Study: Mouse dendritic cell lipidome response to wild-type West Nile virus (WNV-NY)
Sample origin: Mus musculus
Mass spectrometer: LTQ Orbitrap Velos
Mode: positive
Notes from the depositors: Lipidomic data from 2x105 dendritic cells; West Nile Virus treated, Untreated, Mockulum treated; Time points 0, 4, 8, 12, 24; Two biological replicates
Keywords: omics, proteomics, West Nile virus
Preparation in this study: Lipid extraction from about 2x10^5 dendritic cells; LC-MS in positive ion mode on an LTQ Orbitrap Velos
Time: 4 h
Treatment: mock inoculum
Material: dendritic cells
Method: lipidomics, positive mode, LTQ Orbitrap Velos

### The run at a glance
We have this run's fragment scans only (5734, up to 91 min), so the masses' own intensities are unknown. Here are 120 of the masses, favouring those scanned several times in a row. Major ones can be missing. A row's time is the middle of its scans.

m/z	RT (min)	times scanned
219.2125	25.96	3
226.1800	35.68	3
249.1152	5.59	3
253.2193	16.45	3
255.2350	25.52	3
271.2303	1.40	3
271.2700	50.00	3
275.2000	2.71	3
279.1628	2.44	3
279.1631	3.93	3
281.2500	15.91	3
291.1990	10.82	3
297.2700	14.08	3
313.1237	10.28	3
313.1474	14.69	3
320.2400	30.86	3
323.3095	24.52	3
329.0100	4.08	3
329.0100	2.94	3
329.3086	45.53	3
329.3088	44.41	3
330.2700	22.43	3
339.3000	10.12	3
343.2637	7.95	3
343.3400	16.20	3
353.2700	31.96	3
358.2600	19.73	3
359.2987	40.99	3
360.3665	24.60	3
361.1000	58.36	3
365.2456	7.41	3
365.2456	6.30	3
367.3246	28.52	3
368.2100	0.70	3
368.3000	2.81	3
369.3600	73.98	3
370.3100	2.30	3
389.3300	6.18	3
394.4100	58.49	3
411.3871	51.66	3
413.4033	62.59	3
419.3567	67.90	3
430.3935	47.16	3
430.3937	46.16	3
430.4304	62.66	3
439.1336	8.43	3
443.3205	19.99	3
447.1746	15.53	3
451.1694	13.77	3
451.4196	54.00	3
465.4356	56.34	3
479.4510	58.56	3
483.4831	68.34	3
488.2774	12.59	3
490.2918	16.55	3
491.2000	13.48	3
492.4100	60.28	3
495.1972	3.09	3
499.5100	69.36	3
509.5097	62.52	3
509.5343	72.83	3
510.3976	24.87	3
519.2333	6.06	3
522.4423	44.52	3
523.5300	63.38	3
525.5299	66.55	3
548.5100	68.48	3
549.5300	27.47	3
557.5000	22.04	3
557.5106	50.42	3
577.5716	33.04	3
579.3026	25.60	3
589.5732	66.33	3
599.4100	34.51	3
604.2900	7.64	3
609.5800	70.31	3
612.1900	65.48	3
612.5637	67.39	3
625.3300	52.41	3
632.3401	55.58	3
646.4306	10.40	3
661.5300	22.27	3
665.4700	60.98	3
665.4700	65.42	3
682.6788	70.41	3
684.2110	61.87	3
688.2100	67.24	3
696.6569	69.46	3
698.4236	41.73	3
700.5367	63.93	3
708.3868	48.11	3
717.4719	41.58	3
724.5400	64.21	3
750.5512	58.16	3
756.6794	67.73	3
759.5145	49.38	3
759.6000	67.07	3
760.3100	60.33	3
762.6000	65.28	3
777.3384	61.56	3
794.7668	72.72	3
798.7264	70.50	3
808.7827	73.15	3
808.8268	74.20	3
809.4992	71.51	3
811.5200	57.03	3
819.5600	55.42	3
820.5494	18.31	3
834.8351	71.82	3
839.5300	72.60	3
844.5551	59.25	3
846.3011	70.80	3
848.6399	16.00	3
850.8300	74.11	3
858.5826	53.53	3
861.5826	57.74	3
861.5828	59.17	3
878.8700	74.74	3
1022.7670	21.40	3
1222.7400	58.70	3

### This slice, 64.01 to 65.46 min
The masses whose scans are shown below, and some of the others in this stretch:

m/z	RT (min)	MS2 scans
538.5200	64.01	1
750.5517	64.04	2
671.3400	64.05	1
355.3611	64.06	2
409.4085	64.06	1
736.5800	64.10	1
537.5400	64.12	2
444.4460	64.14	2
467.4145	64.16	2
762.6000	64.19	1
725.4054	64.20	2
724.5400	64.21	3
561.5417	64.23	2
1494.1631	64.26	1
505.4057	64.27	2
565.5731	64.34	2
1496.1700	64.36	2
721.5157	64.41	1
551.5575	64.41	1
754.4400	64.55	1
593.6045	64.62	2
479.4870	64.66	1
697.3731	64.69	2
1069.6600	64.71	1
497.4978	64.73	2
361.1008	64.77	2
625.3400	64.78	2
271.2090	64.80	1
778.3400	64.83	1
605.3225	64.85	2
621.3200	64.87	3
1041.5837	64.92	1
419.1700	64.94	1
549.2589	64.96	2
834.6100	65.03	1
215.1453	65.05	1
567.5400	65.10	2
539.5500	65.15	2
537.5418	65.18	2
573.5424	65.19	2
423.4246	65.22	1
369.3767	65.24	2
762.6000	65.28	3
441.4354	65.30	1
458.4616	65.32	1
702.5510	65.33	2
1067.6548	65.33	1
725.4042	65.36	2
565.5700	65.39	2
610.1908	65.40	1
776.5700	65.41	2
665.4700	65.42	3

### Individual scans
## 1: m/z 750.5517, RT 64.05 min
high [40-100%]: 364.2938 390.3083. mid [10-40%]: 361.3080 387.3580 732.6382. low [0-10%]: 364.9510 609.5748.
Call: Ion formula C43H77NO7P+; adduct and structure open. Likely class: Glycerophospholipids. A better scan would help confirm this.

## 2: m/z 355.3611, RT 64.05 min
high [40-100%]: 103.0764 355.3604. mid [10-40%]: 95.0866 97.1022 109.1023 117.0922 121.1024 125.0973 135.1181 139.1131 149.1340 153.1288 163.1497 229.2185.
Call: Ion formula C23H47O2+; adduct and structure open. Likely class: Fatty Acyls.
Peak assignments: m/z 95.0866 C7H11+; m/z 97.1022 C7H13+; m/z 103.0764 C5H11O2+; m/z 109.1023 C8H13+; m/z 117.0922 C6H13O2+; m/z 121.1024 C9H13+; m/z 125.0973 C8H13O+; m/z 135.1181 C10H15+; m/z 139.1131 C9H15O+; m/z 149.1340 C11H17+; m/z 153.1288 C10H17O+; m/z 163.1497 C12H19+; m/z 229.2185 C14H29O2+ (C9H18 lost); m/z 355.3604 C23H47O2+ (precursor)

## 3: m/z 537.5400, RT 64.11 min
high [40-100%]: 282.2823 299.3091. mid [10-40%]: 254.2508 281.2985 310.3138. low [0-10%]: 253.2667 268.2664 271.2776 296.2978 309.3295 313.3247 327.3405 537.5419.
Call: Ion C34H69N2O2+, likely [M+H]+ of C34H68N2O2; structure open. Likely class: Fatty Acyls.
Peak assignments: m/z 253.2667 C16H33N2+; m/z 254.2508 C16H32NO+; m/z 268.2664 C17H34NO+; m/z 271.2776 C16H35N2O+; m/z 281.2985 C18H37N2+; m/z 282.2823 C18H36NO+; m/z 296.2978 C19H38NO+; m/z 299.3091 C18H39N2O+; m/z 309.3295 C20H41N2+; m/z 310.3138 C20H40NO+; m/z 327.3405 C20H43N2O+; m/z 537.5419 C34H69N2O2+ (precursor)

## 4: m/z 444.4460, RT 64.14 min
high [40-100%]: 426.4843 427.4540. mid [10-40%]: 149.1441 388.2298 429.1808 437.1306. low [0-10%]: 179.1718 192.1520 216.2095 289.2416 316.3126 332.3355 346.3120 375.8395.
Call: Tentative composition C27H58NO3+. A better scan would help confirm this. Much of the strong signal is not assigned to this ion.

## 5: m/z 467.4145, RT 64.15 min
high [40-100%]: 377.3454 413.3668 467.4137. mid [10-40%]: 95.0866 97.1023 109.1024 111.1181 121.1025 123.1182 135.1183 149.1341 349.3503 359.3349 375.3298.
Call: Tentative composition C29H55O4+.
Peak assignments: m/z 95.0866 C7H11+; m/z 97.1023 C7H13+; m/z 109.1024 C8H13+; m/z 111.1181 C8H15+; m/z 121.1025 C9H13+; m/z 123.1182 C9H15+; m/z 135.1183 C10H15+; m/z 149.1341 C11H17+; m/z 349.3503 C24H45O+ (C5H10O3 lost); m/z 377.3454 C25H45O2+ (C4H10O2 lost); m/z 413.3668 C25H49O4+ (C4H6 lost); m/z 467.4137 C29H55O4+ (precursor)

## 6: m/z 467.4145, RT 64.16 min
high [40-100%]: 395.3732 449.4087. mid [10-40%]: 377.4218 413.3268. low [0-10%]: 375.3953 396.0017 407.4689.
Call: Tentative composition C29H55O4+. A better scan would help confirm this.
Peak assignments: m/z 395.3732 C29H47+

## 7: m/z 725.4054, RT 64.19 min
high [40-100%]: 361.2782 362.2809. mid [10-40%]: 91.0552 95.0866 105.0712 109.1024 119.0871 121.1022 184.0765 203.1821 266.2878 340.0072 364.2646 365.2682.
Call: Low-mass fragments fit 121.1022 C9H13+, 119.0871 C9H11+, 109.1024 C8H13+, 105.0712 C8H9+, 95.0866 C7H11+, 91.0552 C7H7+. Formula: undetermined. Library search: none.

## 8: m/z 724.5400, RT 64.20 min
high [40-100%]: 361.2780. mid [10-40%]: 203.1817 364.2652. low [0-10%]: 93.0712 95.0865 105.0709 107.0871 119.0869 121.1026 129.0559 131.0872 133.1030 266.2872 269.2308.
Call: Ion formula C41H75NO7P+; adduct and structure open. Likely class: Glycerophospholipids.
Peak assignments: m/z 107.0871 C8H11+; m/z 119.0869 C9H11+; m/z 121.1026 C9H13+; m/z 129.0559 C6H9O3+; m/z 133.1030 C10H13+; m/z 203.1817 C15H23+; m/z 266.2872 C18H36N+; m/z 269.2308 C20H29+; m/z 361.2780 C23H37O3+

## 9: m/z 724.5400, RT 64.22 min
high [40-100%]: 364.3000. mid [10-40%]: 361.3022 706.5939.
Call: Candidate ion formulas, none certain: C39H75NNaO9+, score 0.16. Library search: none.

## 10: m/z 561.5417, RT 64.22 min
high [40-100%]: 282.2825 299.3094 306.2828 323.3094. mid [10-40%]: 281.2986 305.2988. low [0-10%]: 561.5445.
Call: The ion is best explained as C36H69N2O2+.
Peak assignments: m/z 281.2986 C18H37N2+; m/z 282.2825 C18H36NO+; m/z 299.3094 C18H39N2O+; m/z 305.2988 C20H37N2+; m/z 306.2828 C20H36NO+; m/z 323.3094 C20H39N2O+; m/z 561.5445 C36H69N2O2+ (precursor)

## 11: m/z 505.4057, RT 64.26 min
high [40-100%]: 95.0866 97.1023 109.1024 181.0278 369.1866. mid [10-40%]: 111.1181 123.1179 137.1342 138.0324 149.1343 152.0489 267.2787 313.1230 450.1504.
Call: Tentative composition C30H53N2O4+. A better scan would help confirm this.
Peak assignments: m/z 95.0866 C7H11+; m/z 97.1023 C7H13+; m/z 109.1024 C8H13+; m/z 111.1181 C8H15+; m/z 123.1179 C9H15+; m/z 137.1342 C10H17+; m/z 138.0324 C7H6O3+•; m/z 149.1343 C11H17+; m/z 152.0489 C8H8O3+•
Chance of each structure for C30H52N2O4 [M+H]+: bis(3-cyclohexyl-3-pentylazetidin-1-yl), CCCCCC1(C2CCCCC2)CN(OC(=O)C(=O)ON2CC(CCCCC)(C3CCCCC3)C2)C1 0.12; other 0.88

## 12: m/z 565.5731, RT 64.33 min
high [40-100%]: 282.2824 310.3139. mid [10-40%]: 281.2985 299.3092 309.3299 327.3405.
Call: [M+H]+ of C36H72N2O2; probably N-[2-(hexadecanoylamino)ethyl]octadecanamide, CCCCCCCCCCCCCCCCCC(=O)NCCNC(=O)CCCCCCCCCCCCCCC or a near isomer. Likely class: Fatty Acyls.
Peak assignments: m/z 281.2985 C18H37N2+; m/z 282.2824 C18H36NO+; m/z 299.3092 C18H39N2O+; m/z 309.3299 C20H41N2+; m/z 310.3139 C20H40NO+; m/z 327.3405 C20H43N2O+

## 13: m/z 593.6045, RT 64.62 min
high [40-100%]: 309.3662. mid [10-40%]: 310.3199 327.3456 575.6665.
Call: Ion C38H77N2O2+, likely [M+H]+ of C38H76N2O2; structure open. Much of the strong signal is not assigned to this ion.

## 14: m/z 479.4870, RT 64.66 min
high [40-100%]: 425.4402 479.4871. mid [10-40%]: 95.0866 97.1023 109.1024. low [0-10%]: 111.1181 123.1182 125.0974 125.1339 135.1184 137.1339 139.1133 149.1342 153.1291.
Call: Tentative composition C32H63O2+.
Peak assignments: m/z 95.0866 C7H11+; m/z 97.1023 C7H13+; m/z 109.1024 C8H13+; m/z 111.1181 C8H15+; m/z 123.1182 C9H15+; m/z 125.0974 C8H13O+; m/z 125.1339 C9H17+; m/z 135.1184 C10H15+; m/z 137.1339 C10H17+; m/z 139.1133 C9H15O+; m/z 149.1342 C11H17+; m/z 153.1291 C10H17O+; m/z 425.4402 C28H57O2+ (C4H6 lost); m/z 479.4871 C32H63O2+ (precursor)

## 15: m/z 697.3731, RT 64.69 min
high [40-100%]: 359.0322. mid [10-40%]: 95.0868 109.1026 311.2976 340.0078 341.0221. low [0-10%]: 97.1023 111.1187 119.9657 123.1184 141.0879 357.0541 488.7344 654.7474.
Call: Reads as siloxane background ion.

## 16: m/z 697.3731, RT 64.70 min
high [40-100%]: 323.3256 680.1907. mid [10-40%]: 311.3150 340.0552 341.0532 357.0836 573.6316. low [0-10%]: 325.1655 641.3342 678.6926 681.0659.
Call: Reads as siloxane background ion. A better scan would help confirm this.

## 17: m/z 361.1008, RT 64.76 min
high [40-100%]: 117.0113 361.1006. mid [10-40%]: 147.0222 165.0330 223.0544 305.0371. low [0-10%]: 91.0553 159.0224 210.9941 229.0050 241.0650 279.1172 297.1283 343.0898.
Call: Reads as calcium adduct ion (CaC17H21O6+).

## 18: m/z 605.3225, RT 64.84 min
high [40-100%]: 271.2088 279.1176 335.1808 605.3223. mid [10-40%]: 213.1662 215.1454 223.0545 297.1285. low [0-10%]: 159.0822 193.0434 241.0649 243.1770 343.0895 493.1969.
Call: Bis (2,4-di-tert-butylphenyl) pentaerythritol diphosphite, CC(C)(C)c1ccc(OP2OCC3(CO2)COP(Oc2ccc(C(C)(C)C)cc2C(C)(C)C)OC3)c(C(C)(C)C)c1 or a close isomer (C33H50O6P2, [M+H]+). Likely class: Benzene and substituted derivatives.
Peak assignments: m/z 159.0822 C11H11O+; m/z 213.1662 C16H21+; m/z 215.1454 C15H19O+; m/z 223.0545 C11H12O3P+; m/z 243.1770 C17H23O+; m/z 271.2088 C19H27O+; m/z 279.1176 C15H20O3P+; m/z 335.1808 C19H28O3P+; m/z 343.0895 C15H21O5P2+; m/z 493.1969 C25H35O6P2+ (C8H16 lost); m/z 605.3223 C33H51O6P2+ (precursor)
Chance of each structure for C33H50O6P2 [M+H]+: Bis (2,4-di-tert-butylphenyl) pentaerythritol diphosphite, CC(C)(C)c1ccc(OP2OCC3(CO2)COP(Oc2ccc(C(C)(C)C)cc2C(C)(C)C)OC3)c(C(C)(C)C)c1 0.41; other 0.59

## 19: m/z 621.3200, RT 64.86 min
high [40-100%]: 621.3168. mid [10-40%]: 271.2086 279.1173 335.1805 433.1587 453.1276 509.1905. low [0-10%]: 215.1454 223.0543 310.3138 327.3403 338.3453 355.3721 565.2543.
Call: Ion C33H51O7P2+, likely [M+H]+ of C33H50O7P2; structure open. Likely class: Benzene and substituted derivatives.
Peak assignments: m/z 215.1454 C15H19O+; m/z 223.0543 C11H12O3P+; m/z 271.2086 C19H27O+; m/z 279.1173 C15H20O3P+; m/z 433.1587 C19H31O7P2+ (C14H20 lost); m/z 453.1276 C21H27O7P2+ (C12H24 lost); m/z 509.1905 C25H35O7P2+ (C8H16 lost); m/z 565.2543 C29H43O7P2+ (C4H8 lost); m/z 621.3168 C33H51O7P2+ (precursor)

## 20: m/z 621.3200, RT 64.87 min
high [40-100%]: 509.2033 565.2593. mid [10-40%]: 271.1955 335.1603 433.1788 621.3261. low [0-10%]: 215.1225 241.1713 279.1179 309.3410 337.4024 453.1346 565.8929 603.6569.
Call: Ion formula C33H51O7P2+; adduct and structure open. A better scan would help confirm this.

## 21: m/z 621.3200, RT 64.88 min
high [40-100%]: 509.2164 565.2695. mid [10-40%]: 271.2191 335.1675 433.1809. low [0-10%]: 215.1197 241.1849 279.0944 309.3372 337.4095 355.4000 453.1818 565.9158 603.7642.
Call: Ion formula C33H51O7P2+; adduct and structure open. A better scan would help confirm this. Much of the strong signal is not assigned to this ion.

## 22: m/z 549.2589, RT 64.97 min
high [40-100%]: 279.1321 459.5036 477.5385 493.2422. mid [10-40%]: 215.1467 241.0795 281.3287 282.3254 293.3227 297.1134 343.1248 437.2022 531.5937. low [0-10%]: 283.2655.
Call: Tentative composition C29H43O6P2+. A better scan would help confirm this. Much of the strong signal is not assigned to this ion.

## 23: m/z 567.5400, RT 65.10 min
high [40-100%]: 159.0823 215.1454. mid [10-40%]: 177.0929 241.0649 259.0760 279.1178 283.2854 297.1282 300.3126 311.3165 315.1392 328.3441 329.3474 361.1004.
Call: Candidate ion formulas, none certain: C36H71O4+, score 0.10. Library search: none.

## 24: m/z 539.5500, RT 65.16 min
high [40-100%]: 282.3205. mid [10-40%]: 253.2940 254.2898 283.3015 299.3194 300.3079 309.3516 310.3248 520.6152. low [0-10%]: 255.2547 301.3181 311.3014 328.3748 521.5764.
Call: Tentative composition C34H69N2O2+. What was isolated is the M+2 isotope of that ion.

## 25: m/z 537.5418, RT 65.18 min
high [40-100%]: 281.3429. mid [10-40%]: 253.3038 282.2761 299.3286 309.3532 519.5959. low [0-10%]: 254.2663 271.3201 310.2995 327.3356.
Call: Ion formula C34H69N2O2+; adduct and structure open. A better scan would help confirm this. Much of the strong signal is not assigned to this ion.

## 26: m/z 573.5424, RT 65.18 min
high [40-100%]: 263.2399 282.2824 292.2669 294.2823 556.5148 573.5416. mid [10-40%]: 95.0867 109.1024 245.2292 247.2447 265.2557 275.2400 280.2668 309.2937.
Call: Ion C37H69N2O2+, likely [M+H]+ of C37H68N2O2; structure open. Likely class: Fatty Acyls.
Peak assignments: m/z 95.0867 C7H11+; m/z 109.1024 C8H13+; m/z 245.2292 C18H29+; m/z 247.2447 C18H31+; m/z 263.2399 C18H31O+; m/z 265.2557 C18H33O+; m/z 275.2400 C19H31O+; m/z 280.2668 C18H34NO+; m/z 282.2824 C18H36NO+; m/z 292.2669 C19H34NO+; m/z 294.2823 C19H36NO+; m/z 309.2937 C19H37N2O+; m/z 556.5148 C37H66NO2+ (NH3 lost); m/z 573.5416 C37H69N2O2+ (precursor)
Chance of each structure for C37H68N2O2 [M+H]+: CCCCCC=CCC=CCCCCCCCC(=O)NCNC(=O)CCCCCCCC=CCCCCCCCC (in silico) 0.21; other 0.79

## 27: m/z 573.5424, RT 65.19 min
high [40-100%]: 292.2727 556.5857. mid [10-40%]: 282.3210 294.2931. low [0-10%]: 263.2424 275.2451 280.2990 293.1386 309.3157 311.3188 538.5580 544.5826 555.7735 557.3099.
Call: Ion formula C37H69N2O2+; adduct and structure open. A better scan would help confirm this. Much of the strong signal is not assigned to this ion.

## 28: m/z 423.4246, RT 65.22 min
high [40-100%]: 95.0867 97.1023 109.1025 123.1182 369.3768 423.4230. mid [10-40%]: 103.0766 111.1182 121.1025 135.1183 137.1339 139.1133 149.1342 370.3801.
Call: Low-mass fragments fit 149.1342 C11H17+, 137.1339 C10H17+, 135.1183 C10H15+, 123.1182 C9H15+, 121.1025 C9H13+, 111.1182 C8H15+, 109.1025 C8H13+, 97.1023 C7H13+, 95.0867 C7H11+. Candidate ion formulas, none certain: C28H55O2+, score 0.50. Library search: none.

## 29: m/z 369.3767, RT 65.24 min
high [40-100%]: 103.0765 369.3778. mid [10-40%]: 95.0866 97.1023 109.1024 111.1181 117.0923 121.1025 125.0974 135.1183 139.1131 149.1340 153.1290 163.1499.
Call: Tentative composition C24H49O2+. Likely class: Fatty Acyls.
Peak assignments: m/z 95.0866 C7H11+; m/z 97.1023 C7H13+; m/z 103.0765 C5H11O2+; m/z 109.1024 C8H13+; m/z 111.1181 C8H15+; m/z 117.0923 C6H13O2+; m/z 121.1025 C9H13+; m/z 125.0974 C8H13O+; m/z 135.1183 C10H15+; m/z 139.1131 C9H15O+; m/z 149.1340 C11H17+; m/z 153.1290 C10H17O+; m/z 163.1499 C12H19+; m/z 369.3778 C24H49O2+ (precursor)

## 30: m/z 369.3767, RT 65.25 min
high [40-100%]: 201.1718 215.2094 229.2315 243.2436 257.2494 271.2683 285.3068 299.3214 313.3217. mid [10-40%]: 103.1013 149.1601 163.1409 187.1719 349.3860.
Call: Tentative composition C24H49O2+. Much of the strong signal is not assigned to this ion.

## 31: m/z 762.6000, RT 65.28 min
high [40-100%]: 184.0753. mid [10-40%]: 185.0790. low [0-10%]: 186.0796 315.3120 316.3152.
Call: Ion C42H85NO8P+, likely [M+H]+ of C42H84NO8P; structure open. Likely class: Glycerophospholipids.
Peak assignments: m/z 184.0753 C5H15NO4P+

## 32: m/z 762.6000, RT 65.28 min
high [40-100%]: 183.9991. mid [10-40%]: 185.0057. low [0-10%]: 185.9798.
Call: Tentative composition C42H83NO8P+. What was isolated is the M+2 isotope of that ion.

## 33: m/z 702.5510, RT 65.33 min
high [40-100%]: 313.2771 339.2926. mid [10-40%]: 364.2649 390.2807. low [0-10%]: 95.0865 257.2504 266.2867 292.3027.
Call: Ion formula C39H77NO7P+; adduct and structure open. Likely class: Glycerophospholipids.
Peak assignments: m/z 95.0865 C7H11+; m/z 257.2504 C16H33O2+; m/z 266.2867 C18H36N+; m/z 292.3027 C20H38N+; m/z 313.2771 C19H37O3+; m/z 339.2926 C21H39O3+; m/z 364.2649 C18H39NO4P+; m/z 390.2807 C20H41NO4P+

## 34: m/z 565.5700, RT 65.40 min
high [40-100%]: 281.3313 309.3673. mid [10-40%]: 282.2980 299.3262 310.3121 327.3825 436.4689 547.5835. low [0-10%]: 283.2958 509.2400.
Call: Ion formula C36H73N2O2+; adduct and structure open. A better scan would help confirm this. Much of the strong signal is not assigned to this ion.

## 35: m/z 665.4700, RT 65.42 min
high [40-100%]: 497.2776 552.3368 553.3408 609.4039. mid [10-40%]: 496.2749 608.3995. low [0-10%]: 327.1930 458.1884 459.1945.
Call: Candidate ion formulas, none certain: C38H65O9+, score 0.12. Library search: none.

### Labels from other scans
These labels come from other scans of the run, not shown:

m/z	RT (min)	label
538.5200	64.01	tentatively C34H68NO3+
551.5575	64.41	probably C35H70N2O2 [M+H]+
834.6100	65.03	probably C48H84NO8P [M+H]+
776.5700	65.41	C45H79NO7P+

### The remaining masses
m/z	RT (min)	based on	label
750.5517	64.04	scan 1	probably C43H77NO7P+
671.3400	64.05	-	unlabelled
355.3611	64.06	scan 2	C23H47O2+
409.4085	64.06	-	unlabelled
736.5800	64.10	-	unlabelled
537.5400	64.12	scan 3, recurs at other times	probably C34H68N2O2 [M+H]+ (perhaps background, or a peak's tail)
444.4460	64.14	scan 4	tentatively C27H58NO3+ (the spectrum may be mixed)
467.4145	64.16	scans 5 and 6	tentatively C29H55O4+
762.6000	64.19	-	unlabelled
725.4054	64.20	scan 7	unlabelled
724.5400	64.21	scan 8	C41H75NO7P+
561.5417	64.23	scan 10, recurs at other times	C36H69N2O2+ (perhaps background, or a peak's tail)
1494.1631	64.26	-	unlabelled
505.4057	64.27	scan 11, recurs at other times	tentatively C30H53N2O4+ (perhaps background, or a peak's tail)
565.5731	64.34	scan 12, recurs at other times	likely N-[2-(hexadecanoylamino)ethyl]octadecanamide or an isomer, C36H72N2O2 [M+H]+, usually a lab contaminant (perhaps background, or a peak's tail)
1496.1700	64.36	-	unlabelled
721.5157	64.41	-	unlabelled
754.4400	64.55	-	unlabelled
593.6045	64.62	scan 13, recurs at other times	probably C38H76N2O2 [M+H]+ (the spectrum may be mixed) (perhaps background, or a peak's tail)
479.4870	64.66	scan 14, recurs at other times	tentatively C32H63O2+ (perhaps background, or a peak's tail)
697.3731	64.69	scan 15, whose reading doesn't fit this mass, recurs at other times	unlabelled (perhaps background, or a peak's tail)
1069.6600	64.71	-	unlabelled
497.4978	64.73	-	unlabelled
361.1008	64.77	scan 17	probably a calcium adduct ion
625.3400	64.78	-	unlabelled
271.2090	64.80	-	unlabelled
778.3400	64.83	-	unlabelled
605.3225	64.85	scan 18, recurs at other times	Bis (2,4-di-tert-butylphenyl) pentaerythritol diphosphite or an isomer, C33H50O6P2 [M+H]+, usually a lab contaminant (perhaps background, or a peak's tail)
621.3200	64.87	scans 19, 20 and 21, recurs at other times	probably C33H50O7P2 [M+H]+ (perhaps background, or a peak's tail)
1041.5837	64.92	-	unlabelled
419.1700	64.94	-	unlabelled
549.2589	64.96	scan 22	tentatively C29H43O6P2+ (the spectrum may be mixed)
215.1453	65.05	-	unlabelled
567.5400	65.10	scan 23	unlabelled
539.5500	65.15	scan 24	perhaps an isotope peak of C34H69N2O2+
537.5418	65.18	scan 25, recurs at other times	probably C34H69N2O2+ (the spectrum may be mixed) (perhaps background, or a peak's tail)
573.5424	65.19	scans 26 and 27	probably C37H68N2O2 [M+H]+
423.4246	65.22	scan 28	unlabelled
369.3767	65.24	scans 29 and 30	tentatively C24H49O2+
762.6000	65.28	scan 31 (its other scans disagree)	probably C42H84NO8P [M+H]+
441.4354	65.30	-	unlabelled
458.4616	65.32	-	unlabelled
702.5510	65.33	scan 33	C39H77NO7P+
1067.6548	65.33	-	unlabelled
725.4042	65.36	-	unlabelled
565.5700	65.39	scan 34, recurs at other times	probably C36H73N2O2+ (the spectrum may be mixed) (perhaps background, or a peak's tail)
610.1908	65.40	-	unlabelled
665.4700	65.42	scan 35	unlabelled